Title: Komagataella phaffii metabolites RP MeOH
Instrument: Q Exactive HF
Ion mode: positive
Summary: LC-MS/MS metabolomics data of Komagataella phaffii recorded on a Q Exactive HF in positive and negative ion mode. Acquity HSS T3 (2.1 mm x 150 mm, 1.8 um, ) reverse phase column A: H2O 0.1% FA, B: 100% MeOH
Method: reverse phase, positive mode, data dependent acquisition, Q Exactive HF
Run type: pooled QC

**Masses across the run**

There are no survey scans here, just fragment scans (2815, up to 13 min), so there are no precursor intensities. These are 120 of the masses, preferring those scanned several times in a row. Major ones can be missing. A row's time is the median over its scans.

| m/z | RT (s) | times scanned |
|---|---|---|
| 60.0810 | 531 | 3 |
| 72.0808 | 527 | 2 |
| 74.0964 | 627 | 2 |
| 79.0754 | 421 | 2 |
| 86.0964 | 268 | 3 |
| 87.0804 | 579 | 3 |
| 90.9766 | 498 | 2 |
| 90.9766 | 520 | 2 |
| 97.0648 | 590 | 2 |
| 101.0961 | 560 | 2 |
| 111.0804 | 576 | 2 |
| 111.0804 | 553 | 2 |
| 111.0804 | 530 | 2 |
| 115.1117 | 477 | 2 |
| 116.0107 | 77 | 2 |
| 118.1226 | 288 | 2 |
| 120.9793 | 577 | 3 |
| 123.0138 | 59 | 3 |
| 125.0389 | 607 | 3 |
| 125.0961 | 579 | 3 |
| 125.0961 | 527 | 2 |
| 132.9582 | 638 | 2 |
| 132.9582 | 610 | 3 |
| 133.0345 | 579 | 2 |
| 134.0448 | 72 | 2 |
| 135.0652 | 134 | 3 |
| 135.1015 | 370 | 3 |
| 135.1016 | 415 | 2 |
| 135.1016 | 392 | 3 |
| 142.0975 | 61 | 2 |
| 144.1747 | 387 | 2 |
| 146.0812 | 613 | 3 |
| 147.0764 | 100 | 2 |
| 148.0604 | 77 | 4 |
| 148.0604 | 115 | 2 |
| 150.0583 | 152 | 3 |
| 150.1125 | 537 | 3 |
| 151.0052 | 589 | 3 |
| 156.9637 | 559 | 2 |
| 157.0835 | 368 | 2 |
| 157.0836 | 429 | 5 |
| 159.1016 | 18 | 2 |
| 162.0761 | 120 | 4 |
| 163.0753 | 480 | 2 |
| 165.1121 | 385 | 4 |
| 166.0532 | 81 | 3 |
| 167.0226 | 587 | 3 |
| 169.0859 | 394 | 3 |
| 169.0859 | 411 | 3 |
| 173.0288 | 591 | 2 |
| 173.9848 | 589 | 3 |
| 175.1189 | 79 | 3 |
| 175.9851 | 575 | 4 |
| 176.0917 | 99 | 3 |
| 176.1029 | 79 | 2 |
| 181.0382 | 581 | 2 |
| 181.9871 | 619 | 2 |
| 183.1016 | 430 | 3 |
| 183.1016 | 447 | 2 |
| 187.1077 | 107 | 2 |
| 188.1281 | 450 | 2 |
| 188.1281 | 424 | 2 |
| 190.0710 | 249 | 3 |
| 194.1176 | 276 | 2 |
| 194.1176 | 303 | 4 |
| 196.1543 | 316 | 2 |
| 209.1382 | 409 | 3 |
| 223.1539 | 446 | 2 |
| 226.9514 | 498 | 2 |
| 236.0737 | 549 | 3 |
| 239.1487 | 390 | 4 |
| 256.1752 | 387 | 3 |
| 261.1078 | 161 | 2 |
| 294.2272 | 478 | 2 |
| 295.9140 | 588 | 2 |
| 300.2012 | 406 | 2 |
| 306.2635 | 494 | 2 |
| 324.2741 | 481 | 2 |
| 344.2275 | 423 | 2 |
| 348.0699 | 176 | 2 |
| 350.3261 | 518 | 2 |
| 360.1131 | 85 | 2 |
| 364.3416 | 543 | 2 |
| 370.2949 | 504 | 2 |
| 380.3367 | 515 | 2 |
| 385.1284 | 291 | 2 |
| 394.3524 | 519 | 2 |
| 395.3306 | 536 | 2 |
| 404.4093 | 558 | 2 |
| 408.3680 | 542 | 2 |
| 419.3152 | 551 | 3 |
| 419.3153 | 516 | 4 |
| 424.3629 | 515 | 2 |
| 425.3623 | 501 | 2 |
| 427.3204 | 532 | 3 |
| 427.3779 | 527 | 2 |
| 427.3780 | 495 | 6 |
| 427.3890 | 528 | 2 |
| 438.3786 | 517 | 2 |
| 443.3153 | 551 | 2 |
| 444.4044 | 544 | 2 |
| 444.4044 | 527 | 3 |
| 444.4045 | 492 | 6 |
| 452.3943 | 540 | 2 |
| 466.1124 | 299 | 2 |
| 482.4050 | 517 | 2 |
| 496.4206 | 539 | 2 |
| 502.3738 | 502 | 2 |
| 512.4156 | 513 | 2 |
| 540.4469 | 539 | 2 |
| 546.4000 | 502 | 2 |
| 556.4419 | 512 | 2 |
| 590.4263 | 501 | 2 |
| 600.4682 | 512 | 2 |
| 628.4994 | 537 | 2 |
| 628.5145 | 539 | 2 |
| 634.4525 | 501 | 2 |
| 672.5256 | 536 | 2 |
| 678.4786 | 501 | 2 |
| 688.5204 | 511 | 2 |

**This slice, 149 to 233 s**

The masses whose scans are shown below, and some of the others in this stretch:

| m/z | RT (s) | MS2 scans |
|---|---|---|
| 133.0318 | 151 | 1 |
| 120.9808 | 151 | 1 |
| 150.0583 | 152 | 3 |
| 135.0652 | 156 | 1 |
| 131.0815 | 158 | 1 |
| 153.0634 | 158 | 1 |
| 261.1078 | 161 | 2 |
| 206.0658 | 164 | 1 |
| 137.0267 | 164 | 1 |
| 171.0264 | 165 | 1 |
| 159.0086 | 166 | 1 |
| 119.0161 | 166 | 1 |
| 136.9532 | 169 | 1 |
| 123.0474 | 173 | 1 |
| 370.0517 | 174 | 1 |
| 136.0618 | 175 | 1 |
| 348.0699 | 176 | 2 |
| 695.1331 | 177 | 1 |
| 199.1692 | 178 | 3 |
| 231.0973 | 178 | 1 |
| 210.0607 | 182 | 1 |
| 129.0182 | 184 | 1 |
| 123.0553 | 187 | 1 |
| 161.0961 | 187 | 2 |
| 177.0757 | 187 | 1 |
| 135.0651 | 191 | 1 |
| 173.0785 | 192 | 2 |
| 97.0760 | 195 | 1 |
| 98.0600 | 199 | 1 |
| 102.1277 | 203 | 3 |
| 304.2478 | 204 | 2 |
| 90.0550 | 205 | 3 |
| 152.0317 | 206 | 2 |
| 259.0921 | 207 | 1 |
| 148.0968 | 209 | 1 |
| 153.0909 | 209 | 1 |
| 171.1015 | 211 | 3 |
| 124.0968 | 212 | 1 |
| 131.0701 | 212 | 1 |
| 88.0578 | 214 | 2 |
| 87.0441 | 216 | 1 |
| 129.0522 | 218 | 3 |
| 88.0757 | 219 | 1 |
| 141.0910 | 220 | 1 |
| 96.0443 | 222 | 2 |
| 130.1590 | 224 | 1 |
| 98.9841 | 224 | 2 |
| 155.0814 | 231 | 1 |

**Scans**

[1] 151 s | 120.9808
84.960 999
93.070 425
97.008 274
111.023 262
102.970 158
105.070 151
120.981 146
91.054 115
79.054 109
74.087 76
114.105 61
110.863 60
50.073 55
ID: Probably not a sample metabolite as such: calcium adduct ion, CaC2H4NONa+.

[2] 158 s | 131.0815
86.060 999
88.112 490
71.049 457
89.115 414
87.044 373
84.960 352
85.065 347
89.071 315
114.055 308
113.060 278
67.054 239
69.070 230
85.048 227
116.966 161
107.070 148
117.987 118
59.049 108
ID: Likely formula C5H10N2O2 ([M+H]+, ion C5H11N2O2+).

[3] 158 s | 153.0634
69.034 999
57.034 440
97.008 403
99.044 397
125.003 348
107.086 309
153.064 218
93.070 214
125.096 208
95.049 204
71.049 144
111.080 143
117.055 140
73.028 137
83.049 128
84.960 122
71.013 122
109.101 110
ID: Appears at about the same time as scan 2, and together they fit one molecule, C5H10N2O2, as [M+H]+ there and [M+Na]+ here. The ion is then C5H10N2NaO2+.
Peaks: 153.064: precursor | 99.044: C5H7O2+ | 83.049: C5H7O+ | 73.028: C3H5O2+ | 71.049: C4H7O+ | 71.013: C3H3O2+ | 69.034: C4H5O+ | 57.034: C3H5O+

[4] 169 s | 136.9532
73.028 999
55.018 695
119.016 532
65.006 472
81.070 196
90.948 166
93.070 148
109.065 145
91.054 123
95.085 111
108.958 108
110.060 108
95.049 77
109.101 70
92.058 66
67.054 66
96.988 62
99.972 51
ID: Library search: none. No formula scored well. Neutral losses: CO to 108.958, CH2O2 to 90.948.

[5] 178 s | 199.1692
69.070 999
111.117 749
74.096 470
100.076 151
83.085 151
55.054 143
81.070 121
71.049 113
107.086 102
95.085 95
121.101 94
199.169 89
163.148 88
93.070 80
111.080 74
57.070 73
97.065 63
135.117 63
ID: Likely formula C12H22O2 ([M+H]+, ion C12H23O2+).
Peaks: 199.169: precursor | 163.148: C12H19+ | 135.117: C10H15+ | 121.101: C9H13+ | 111.117: C8H15+ | 111.080: C7H11O+ | 107.086: C8H11+ | 97.065: C6H9O+ | 95.085: C7H11+ | 93.070: C7H9+ | 83.085: C6H11+ | 81.070: C6H9+ | 71.049: C4H7O+ | 69.070: C5H9+ | 57.070: C4H9+ | 55.054: C4H7+

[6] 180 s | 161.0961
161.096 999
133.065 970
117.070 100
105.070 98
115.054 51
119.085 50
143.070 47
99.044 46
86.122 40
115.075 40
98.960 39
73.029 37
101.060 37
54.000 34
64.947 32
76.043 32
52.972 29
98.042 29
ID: Ion formula probably C11H13O+. The call may need more than this one scan.
Peaks: 161.096: precursor | 133.065: C9H9O+ | 119.085: C9H11+ | 117.070: C9H9+ | 115.054: C9H7+ | 105.070: C8H9+
Structure candidates for C11H14O2 [M+H-H2O]+, most likely first: Ethyl 3-phenylpropionate, CCOC(=O)CCc1ccccc1: 31% | something else: 69%

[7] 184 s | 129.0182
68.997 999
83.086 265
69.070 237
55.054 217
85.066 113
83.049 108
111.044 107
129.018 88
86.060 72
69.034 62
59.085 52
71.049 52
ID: The ion is C5H5O4+. May be an in-source fragment.

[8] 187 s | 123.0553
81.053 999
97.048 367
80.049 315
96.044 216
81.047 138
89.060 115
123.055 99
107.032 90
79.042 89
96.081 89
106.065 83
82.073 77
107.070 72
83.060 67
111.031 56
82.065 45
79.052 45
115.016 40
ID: The ion is C6H7N2O+. Much of the strong signal is not assigned to this ion.

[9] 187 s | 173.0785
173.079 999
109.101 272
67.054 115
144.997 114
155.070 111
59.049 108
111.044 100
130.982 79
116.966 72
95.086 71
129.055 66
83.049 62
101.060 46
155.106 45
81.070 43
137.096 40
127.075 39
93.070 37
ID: Ion formula probably C6H14NaO4+.

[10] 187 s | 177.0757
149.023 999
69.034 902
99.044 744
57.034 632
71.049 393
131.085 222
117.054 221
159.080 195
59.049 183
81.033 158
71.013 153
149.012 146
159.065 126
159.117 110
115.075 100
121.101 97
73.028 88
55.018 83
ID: Likely formula C7H12O5 ([M+H]+, ion C7H13O5+).
Peaks: 159.065: C7H11O4+ | 117.054: C5H9O3+ | 115.075: C6H11O2+ | 99.044: C5H7O2+ | 81.033: C5H5O+ | 73.028: C3H5O2+ | 71.049: C4H7O+ | 71.013: C3H3O2+ | 69.034: C4H5O+ | 59.049: C3H7O+ | 57.034: C3H5O+ | 55.018: C3H3O+

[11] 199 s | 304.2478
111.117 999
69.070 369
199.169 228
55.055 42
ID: [M+NH4]+ of C16H30O4; probably 2,2,4-Trimethyl-1,3-pentadienol diisobutyrate, CC(C)C(=O)OCC(C)(C)C(OC(=O)C(C)C)C(C)C or a near isomer. Class: Carboxylic acids and derivatives.
Peaks: 199.169: C12H23O2+ | 111.117: C8H15+ | 69.070: C5H9+ | 55.055: C4H7+
Structure candidates for C16H30O4 [M+NH4]+, most likely first: 2,2,4-Trimethyl-1,3-pentadienol diisobutyrate, CC(C)C(=O)OCC(C)(C)C(OC(=O)C(C)C)C(C)C: 45% | something else: 55%

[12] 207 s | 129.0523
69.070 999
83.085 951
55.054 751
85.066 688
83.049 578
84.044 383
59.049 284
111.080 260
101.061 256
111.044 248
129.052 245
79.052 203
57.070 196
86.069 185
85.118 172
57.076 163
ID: Ion formula probably C4H10NaO3+.

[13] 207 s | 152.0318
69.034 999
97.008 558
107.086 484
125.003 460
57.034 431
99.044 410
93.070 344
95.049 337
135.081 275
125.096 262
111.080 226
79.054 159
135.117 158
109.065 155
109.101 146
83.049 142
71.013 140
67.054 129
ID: The ion is C5H7NNaO3+. Another ion of the same compound would help confirm this. Much of the strong signal is not assigned to this ion.

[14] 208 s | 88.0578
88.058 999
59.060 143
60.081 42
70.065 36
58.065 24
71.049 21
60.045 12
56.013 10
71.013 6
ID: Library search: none. No formula scored well.

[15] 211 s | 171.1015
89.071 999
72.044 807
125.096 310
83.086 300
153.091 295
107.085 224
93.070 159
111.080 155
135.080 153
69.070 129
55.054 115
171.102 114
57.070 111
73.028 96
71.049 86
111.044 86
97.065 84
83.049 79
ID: Likely formula C9H14O3 ([M+H]+, ion C9H15O3+).
Peaks: 171.102: precursor | 153.091: C9H13O2+ | 135.080: C9H11O+ | 125.096: C8H13O+ | 111.080: C7H11O+ | 111.044: C6H7O2+ | 107.085: C8H11+ | 97.065: C6H9O+ | 93.070: C7H9+ | 83.086: C6H11+ | 83.049: C5H7O+ | 73.028: C3H5O2+ | 71.049: C4H7O+ | 69.070: C5H9+ | 57.070: C4H9+ | 55.054: C4H7+

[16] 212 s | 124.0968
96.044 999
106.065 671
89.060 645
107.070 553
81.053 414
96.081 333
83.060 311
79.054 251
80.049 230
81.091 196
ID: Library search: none. No formula scored well. Neutral losses: NH3 to 107.070, H2O + NH3 to 89.060, HNCO to 81.091. Fragments with one fitting formula: 107.070 C4H11O3+.

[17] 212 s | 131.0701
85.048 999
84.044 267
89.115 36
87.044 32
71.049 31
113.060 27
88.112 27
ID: Likely formula C6H10O3 ([M+H]+, ion C6H11O3+). Much of the strong signal is not assigned to this ion.

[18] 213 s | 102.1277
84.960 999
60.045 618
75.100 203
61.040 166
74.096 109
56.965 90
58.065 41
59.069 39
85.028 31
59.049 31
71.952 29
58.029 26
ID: Likely formula C6H15N ([M+H]+, ion C6H16N+). Much of the strong signal is not assigned to this ion.

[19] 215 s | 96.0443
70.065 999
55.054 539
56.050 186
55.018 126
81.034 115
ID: The ion is C5H6NO+. Much of the strong signal is not assigned to this ion.

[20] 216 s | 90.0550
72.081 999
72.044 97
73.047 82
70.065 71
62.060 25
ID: The ion is C3H8NO2+.

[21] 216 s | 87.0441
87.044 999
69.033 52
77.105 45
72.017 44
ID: Likely formula C4H6O2 ([M+H]+, ion C4H7O2+).

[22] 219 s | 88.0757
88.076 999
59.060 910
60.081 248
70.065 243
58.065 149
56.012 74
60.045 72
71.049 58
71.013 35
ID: Likely formula C4H9NO ([M+H]+, ion C4H10NO+).

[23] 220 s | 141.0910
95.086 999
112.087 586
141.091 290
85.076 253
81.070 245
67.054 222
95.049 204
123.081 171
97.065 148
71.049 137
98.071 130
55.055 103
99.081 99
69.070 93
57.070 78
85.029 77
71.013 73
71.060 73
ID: Likely formula C8H12O2 ([M+H]+, ion C8H13O2+).
Peaks: 141.091: precursor | 123.081: C8H11O+ | 99.081: C6H11O+ | 97.065: C6H9O+ | 95.086: C7H11+ | 95.049: C6H7O+ | 85.029: C4H5O2+ | 81.070: C6H9+ | 71.049: C4H7O+ | 71.013: C3H3O2+ | 69.070: C5H9+ | 67.054: C5H7+ | 57.070: C4H9+ | 55.055: C4H7+

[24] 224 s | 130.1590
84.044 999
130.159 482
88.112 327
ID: The ion is C8H20N+. Much of the strong signal is not assigned to this ion.

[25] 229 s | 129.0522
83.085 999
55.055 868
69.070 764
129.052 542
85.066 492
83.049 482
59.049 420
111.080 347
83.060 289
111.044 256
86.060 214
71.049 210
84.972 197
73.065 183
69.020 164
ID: Ion formula probably C4H10NaO3+.

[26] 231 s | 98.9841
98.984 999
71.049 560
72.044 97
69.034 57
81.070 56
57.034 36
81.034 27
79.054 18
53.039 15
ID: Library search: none. No formula scored well.

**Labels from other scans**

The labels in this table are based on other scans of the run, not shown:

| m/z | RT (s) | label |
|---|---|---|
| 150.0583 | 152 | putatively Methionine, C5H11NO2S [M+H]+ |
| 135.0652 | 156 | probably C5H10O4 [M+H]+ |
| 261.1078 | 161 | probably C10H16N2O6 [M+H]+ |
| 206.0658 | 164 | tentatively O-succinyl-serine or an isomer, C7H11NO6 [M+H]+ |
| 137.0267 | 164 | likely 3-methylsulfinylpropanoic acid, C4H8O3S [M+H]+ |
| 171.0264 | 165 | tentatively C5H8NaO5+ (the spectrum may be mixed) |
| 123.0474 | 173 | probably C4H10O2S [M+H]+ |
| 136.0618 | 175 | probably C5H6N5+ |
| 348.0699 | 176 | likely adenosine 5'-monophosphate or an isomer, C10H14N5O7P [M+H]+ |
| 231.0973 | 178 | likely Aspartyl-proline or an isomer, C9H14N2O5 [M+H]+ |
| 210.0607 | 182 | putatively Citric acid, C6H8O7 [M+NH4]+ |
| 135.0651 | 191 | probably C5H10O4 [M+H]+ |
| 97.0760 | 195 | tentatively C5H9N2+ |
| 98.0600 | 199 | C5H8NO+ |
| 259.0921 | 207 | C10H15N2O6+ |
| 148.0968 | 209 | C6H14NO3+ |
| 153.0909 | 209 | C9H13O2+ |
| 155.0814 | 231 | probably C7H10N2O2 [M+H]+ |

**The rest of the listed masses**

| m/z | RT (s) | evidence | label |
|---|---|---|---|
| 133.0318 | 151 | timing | probably [M+H-NH3]+ of the molecule that gives 150.0583 (putatively Methionine) |
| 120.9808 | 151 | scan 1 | probably a calcium adduct ion |
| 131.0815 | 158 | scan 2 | probably C5H10N2O2 [M+H]+ |
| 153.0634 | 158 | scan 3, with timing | probably [M+Na]+ of the molecule that gives 131.0815 (C5H10N2O2) |
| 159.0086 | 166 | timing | probably [M+Na]+ of the molecule that gives 137.0267 (likely 3-methylsulfinylpropanoic acid) |
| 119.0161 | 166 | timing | probably [M+H-H2O]+ of the molecule that gives 137.0267 (likely 3-methylsulfinylpropanoic acid) |
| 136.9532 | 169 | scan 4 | unknown |
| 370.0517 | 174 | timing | probably [M+Na]+ of the molecule that gives 348.0699 (likely adenosine 5'-monophosphate or an isomer) |
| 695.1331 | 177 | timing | probably [2M+H]+ of the molecule that gives 348.0699 (likely adenosine 5'-monophosphate or an isomer) |
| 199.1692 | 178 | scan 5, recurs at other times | probably C12H22O2 [M+H]+ (perhaps background, or a peak's tail) |
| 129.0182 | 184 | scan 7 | probably C5H5O4+ |
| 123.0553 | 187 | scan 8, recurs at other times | probably C6H7N2O+ (the spectrum may be mixed) (perhaps background, or a peak's tail) |
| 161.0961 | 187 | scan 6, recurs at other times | tentatively C11H13O+ (perhaps background, or a peak's tail) |
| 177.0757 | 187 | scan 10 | probably C7H12O5 [M+H]+ |
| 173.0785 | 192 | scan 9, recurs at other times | tentatively C6H14NaO4+ (perhaps background, or a peak's tail) |
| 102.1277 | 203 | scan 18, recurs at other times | probably C6H15N [M+H]+ (the spectrum may be mixed) (perhaps background, or a peak's tail) |
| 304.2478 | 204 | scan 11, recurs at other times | likely 2,2,4-Trimethyl-1,3-pentadienol diisobutyrate or an isomer, C16H30O4 [M+NH4]+, usually a lab contaminant (perhaps background, or a peak's tail) |
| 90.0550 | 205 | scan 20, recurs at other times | probably C3H8NO2+ (perhaps background, or a peak's tail) |
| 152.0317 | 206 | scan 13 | probably C5H7NNaO3+ (the spectrum may be mixed) |
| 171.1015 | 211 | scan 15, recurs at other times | probably C9H14O3 [M+H]+ (perhaps background, or a peak's tail) |
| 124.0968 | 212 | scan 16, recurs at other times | unknown (perhaps background, or a peak's tail) |
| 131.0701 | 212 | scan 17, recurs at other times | probably C6H10O3 [M+H]+ (the spectrum may be mixed) (perhaps background, or a peak's tail) |
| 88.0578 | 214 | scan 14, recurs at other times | unknown (perhaps background, or a peak's tail) |
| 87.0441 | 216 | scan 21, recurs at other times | probably C4H6O2 [M+H]+ (perhaps background, or a peak's tail) |
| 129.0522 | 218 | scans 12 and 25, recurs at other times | tentatively C4H10NaO3+ (perhaps background, or a peak's tail) |
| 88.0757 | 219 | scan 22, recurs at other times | probably C4H9NO [M+H]+ (perhaps background, or a peak's tail) |
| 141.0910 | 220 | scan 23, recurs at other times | probably C8H12O2 [M+H]+ (perhaps background, or a peak's tail) |
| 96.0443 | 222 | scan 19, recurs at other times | probably C5H6NO+ (the spectrum may be mixed) (perhaps background, or a peak's tail) |
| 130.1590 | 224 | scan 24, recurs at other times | probably C8H20N+ (the spectrum may be mixed) (perhaps background, or a peak's tail) |
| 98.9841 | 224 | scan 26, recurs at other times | unknown (perhaps background, or a peak's tail) |

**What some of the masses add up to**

- At 152 s, 2 masses probably come from one molecule, putatively Methionine (C5H11NO2S): 150.0583 [M+H]+ and 133.0318 [M+H-NH3]+.
- At 158 s, 2 masses probably come from one molecule, C5H10N2O2: 131.0815 [M+H]+ and 153.0634 [M+Na]+.
- At 164 s, 3 masses probably come from one molecule, likely 3-methylsulfinylpropanoic acid (C4H8O3S): 137.0267 [M+H]+, 159.0086 [M+Na]+ and 119.0161 [M+H-H2O]+.
- At 176 s, 3 masses probably come from one molecule, likely adenosine 5'-monophosphate or an isomer (C10H14N5O7P): 348.0699 [M+H]+, 370.0517 [M+Na]+ and 695.1331 [2M+H]+.